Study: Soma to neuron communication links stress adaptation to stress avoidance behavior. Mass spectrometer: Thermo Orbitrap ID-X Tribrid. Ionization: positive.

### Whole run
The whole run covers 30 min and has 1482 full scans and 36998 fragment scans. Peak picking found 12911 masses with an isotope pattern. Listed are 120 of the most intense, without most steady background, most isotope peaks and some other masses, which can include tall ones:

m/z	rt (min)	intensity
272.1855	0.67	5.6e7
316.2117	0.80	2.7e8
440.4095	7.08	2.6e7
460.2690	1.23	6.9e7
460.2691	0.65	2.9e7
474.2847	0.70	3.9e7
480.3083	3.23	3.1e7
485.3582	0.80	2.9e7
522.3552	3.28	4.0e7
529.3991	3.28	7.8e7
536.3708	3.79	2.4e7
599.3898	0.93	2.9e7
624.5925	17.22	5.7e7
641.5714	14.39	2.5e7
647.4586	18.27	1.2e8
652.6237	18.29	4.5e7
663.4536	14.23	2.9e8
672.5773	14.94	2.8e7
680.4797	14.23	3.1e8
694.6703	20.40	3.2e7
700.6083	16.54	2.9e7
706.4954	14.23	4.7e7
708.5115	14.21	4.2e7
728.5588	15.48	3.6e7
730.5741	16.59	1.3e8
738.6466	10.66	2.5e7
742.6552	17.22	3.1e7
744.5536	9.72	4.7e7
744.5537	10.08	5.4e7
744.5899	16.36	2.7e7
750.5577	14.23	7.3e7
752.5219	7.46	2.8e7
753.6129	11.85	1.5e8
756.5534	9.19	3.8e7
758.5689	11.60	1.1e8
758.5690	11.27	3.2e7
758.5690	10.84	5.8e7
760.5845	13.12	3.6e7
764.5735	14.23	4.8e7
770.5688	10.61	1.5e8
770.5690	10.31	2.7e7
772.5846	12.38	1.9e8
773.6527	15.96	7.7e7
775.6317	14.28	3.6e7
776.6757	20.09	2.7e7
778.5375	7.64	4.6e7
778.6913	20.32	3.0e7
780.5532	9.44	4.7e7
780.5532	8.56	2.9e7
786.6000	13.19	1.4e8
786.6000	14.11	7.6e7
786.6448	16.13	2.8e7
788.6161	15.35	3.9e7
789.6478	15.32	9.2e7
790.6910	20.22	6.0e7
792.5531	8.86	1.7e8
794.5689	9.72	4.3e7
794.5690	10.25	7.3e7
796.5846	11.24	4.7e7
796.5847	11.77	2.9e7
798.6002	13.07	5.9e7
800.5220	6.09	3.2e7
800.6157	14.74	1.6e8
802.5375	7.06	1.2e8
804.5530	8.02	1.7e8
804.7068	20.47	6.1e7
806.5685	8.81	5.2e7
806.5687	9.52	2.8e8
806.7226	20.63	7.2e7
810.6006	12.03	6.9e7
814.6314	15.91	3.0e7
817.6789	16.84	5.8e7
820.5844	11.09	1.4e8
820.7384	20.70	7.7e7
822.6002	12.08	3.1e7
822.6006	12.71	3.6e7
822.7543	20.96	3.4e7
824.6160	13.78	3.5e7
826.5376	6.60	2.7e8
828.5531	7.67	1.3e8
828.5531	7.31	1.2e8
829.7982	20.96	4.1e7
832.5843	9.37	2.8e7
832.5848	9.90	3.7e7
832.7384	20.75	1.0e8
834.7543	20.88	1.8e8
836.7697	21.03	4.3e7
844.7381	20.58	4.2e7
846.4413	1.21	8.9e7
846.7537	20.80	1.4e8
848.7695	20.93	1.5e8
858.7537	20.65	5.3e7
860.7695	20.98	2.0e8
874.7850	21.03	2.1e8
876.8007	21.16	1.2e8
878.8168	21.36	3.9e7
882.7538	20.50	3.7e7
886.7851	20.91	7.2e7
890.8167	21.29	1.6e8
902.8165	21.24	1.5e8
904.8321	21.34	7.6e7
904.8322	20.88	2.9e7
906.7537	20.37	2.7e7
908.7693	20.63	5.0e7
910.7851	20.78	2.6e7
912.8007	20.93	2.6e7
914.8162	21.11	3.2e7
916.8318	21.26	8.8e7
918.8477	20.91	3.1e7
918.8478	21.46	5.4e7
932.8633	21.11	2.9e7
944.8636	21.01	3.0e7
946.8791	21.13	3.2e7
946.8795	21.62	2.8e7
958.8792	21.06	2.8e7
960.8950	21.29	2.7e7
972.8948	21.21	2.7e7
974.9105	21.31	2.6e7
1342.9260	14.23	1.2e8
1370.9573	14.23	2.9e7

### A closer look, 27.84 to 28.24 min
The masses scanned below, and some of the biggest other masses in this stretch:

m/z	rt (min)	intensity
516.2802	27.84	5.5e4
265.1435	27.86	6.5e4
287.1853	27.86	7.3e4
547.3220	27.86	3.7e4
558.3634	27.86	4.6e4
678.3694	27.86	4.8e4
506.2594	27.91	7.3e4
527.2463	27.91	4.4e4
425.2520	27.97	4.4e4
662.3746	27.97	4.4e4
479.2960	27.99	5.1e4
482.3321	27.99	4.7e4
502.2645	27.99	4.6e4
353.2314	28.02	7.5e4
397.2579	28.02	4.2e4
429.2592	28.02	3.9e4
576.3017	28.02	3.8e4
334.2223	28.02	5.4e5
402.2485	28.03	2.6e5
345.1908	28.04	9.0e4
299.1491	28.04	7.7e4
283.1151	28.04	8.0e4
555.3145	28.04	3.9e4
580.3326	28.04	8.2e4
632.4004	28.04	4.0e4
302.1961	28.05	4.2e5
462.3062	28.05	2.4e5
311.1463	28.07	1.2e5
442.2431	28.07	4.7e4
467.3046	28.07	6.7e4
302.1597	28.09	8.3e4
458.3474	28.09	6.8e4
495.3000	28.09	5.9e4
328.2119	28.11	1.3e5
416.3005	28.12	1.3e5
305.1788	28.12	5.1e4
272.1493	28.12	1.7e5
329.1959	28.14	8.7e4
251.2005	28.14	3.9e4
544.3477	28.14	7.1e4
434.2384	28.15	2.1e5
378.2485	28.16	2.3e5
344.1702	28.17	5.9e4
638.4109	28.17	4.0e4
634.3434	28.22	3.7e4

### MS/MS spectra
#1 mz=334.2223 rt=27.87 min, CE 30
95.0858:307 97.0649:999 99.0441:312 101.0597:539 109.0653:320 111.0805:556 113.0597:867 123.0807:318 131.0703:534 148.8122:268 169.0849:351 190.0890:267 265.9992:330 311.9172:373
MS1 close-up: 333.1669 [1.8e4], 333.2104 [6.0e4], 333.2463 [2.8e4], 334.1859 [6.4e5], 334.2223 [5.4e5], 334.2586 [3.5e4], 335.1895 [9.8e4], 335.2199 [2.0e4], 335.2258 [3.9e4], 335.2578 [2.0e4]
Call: Likely formula C16H28O6 ([M+NH4]+, ion C16H32NO6+). Confidence 0.74. The spectrum may be mixed.
Peak formulas, by exact mass: 95.0858 C7H11+; 97.0649 C6H9O+; 99.0441 C5H7O2+; 101.0597 C5H9O2+; 109.0653 C7H9O+; 111.0805 C7H11O+; 113.0597 C6H9O2+; 123.0807 C8H11O+; 131.0703 C6H11O3+; 169.0849 C9H13O3+

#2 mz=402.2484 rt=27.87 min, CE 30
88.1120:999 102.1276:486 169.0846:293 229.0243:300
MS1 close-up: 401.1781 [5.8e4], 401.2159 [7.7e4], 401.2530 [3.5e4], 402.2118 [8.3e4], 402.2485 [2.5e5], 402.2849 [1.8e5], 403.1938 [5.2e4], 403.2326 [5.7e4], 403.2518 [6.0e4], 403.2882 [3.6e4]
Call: Ion formula probably C20H36NO7+. This ion alone may not settle the call. Confidence 0.77. The spectrum may be mixed.
Peak formulas, by exact mass: 88.1120 C5H14N+; 102.1276 C6H16N+

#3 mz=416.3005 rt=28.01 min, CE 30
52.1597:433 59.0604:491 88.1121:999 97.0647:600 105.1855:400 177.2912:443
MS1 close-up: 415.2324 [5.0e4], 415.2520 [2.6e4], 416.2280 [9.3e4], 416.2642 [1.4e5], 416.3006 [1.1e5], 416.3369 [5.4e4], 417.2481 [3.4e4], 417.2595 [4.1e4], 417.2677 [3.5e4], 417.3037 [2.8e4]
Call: Ion formula probably C22H42NO6+. A better scan would help confirm this. Much of the strong signal is not assigned to this ion. The spectrum may be mixed.

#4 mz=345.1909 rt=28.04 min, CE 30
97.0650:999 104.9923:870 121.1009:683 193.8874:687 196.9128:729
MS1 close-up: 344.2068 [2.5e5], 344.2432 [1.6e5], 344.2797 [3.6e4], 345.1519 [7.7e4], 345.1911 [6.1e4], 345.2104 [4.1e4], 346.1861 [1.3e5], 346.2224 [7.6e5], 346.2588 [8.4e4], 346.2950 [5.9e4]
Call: The ion is C17H29O7+. This ion alone may not settle the call. The spectrum may be mixed.

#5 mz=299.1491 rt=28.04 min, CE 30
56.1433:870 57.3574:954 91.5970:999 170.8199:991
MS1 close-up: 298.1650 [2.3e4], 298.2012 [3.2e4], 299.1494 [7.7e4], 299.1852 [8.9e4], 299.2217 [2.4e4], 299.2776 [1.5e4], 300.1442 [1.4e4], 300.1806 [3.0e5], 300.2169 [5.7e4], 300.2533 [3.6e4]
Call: Ion formula probably C15H23O6+. This ion alone may not settle the call. Much of the strong signal is not assigned to this ion. The spectrum may be mixed.

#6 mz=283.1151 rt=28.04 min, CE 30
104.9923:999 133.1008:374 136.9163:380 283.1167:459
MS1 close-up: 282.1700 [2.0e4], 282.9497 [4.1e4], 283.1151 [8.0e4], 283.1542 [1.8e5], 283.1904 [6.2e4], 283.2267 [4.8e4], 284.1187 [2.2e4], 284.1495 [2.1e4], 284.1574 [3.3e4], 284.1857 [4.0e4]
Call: The ion is C12H20NaO6+. This ion alone may not settle the call. Much of the strong signal is not assigned to this ion. The spectrum may be mixed.

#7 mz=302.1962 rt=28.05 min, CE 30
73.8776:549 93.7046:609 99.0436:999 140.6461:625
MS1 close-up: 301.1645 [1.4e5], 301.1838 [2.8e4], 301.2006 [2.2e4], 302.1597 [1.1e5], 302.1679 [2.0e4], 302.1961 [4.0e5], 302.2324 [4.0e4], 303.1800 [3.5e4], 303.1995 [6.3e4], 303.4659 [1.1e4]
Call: The ion is C15H28NO5+. A better scan would help confirm this. Much of the strong signal is not assigned to this ion.

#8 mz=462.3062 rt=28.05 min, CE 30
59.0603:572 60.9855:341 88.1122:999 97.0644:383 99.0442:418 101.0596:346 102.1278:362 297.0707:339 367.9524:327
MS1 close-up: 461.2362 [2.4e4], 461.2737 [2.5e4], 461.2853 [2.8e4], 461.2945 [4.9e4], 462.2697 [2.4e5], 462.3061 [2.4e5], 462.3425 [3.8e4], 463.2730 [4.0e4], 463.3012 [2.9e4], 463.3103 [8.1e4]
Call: Ion formula probably C23H44NO8+. This ion alone may not settle the call. Confidence 0.53. The spectrum may be mixed.
Peak formulas, by exact mass: 88.1122 C5H14N+; 97.0644 C6H9O+; 99.0442 C5H7O2+; 101.0596 C5H9O2+; 102.1278 C6H16N+

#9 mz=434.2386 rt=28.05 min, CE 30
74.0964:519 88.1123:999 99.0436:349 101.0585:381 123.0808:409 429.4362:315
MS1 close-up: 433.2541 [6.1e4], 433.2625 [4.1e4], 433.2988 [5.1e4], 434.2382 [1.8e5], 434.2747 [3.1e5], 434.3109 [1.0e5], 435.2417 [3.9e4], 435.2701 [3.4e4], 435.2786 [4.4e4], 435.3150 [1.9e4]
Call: Ion formula probably C20H36NO9+. Confidence 0.51. The spectrum may be mixed.
Peak formulas, by exact mass: 74.0964 C4H12N+; 88.1123 C5H14N+; 99.0436 C5H7O2+; 101.0585 C5H9O2+; 123.0808 C8H11O+

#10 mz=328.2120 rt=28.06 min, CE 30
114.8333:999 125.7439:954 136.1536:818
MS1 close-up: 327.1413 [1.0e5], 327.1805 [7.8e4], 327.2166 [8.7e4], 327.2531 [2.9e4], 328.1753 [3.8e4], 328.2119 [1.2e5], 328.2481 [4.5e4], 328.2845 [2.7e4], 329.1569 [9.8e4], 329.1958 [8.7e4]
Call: Ion formula probably C17H30NO5+. A better scan would help confirm this. Much of the strong signal is not assigned to this ion. The spectrum may be mixed.

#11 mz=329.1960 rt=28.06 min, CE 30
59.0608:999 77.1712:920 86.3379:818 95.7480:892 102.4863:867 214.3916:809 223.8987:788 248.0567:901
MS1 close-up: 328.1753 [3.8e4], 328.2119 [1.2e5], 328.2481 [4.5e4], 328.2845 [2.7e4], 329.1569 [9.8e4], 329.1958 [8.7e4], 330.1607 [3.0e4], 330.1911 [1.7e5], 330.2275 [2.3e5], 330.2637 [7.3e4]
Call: Ion formula probably C17H29O6+. This ion alone may not settle the call. Much of the strong signal is not assigned to this ion. The spectrum may be mixed.

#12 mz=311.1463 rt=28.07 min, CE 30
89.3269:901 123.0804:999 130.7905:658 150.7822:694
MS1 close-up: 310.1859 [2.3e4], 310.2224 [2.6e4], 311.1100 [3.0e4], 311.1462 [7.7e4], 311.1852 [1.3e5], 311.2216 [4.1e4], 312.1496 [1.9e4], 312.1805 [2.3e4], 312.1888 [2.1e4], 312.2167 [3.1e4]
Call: Ion formula probably C14H24NaO6+. This ion alone may not settle the call. Much of the strong signal is not assigned to this ion. The spectrum may be mixed.

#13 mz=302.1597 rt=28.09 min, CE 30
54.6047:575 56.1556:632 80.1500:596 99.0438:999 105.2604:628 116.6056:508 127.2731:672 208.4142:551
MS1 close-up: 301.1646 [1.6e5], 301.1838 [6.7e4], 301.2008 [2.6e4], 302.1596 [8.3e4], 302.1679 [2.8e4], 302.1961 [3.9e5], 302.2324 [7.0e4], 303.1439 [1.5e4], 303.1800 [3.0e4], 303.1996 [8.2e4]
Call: Ion formula probably C14H24NO6+. A better scan would help confirm this. Much of the strong signal is not assigned to this ion. The spectrum may be mixed.

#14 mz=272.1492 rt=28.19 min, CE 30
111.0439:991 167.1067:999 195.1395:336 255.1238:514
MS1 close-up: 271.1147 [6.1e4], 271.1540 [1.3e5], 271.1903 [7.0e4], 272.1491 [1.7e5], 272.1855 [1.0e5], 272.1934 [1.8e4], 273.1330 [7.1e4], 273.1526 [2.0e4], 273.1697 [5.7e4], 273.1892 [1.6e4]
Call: Likely formula C13H18O5 ([M+NH4]+, ion C13H22NO5+). Confidence 0.92.
Peak formulas, by exact mass: 111.0439 C6H7O2+ (C7H15NO3 lost); 167.1067 C10H15O2+ (C3H7NO3 lost)

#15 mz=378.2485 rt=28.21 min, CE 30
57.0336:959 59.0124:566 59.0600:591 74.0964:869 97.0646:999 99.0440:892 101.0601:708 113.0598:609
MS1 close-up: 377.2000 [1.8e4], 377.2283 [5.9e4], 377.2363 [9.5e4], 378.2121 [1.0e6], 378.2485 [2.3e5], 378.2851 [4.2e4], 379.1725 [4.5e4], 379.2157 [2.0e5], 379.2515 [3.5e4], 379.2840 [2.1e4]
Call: The ion is C18H36NO7+. Confidence 0.90.
Peak formulas, by exact mass: 57.0336 C3H5O+; 59.0124 C2H3O2+; 97.0646 C6H9O+; 99.0440 C5H7O2+; 101.0601 C5H9O2+; 113.0598 C6H9O2+

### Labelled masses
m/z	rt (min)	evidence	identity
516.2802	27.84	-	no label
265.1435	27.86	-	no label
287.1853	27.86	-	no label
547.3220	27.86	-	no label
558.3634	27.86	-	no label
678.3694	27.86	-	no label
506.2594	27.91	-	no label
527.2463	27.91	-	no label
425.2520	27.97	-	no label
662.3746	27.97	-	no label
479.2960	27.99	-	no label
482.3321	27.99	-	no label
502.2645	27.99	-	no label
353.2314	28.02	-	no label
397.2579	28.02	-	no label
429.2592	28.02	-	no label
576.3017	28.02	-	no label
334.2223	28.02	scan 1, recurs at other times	probably C16H28O6 [M+NH4]+ (the spectrum may be mixed) (perhaps background, or a peak's tail)
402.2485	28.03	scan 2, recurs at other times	tentatively C20H36NO7+ (the spectrum may be mixed) (perhaps background, or a peak's tail)
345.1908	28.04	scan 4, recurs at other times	probably C17H29O7+ (the spectrum may be mixed) (perhaps background, or a peak's tail)
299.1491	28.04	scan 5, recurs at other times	tentatively C15H23O6+ (the spectrum may be mixed) (perhaps background, or a peak's tail)
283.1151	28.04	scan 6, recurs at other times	probably C12H20NaO6+ (the spectrum may be mixed) (perhaps background, or a peak's tail)
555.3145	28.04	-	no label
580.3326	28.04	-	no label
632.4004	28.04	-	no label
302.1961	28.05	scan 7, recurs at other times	probably C15H28NO5+ (the spectrum may be mixed) (perhaps background, or a peak's tail)
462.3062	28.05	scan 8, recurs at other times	tentatively C23H44NO8+ (the spectrum may be mixed) (perhaps background, or a peak's tail)
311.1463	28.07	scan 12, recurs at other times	tentatively C14H24NaO6+ (the spectrum may be mixed) (perhaps background, or a peak's tail)
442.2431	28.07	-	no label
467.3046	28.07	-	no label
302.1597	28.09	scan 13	tentatively C14H24NO6+ (the spectrum may be mixed)
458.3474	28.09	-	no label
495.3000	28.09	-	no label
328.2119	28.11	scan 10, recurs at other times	tentatively C17H30NO5+ (the spectrum may be mixed) (perhaps background, or a peak's tail)
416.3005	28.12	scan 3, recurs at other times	tentatively C22H42NO6+ (the spectrum may be mixed) (perhaps background, or a peak's tail)
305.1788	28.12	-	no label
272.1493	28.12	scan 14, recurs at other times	probably C13H18O5 [M+NH4]+ (perhaps background, or a peak's tail)
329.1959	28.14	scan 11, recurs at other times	tentatively C17H29O6+ (the spectrum may be mixed) (perhaps background, or a peak's tail)
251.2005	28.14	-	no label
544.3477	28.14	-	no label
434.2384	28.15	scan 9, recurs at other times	tentatively C20H36NO9+ (the spectrum may be mixed) (perhaps background, or a peak's tail)
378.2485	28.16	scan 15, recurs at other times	C18H36NO7+ (perhaps background, or a peak's tail)
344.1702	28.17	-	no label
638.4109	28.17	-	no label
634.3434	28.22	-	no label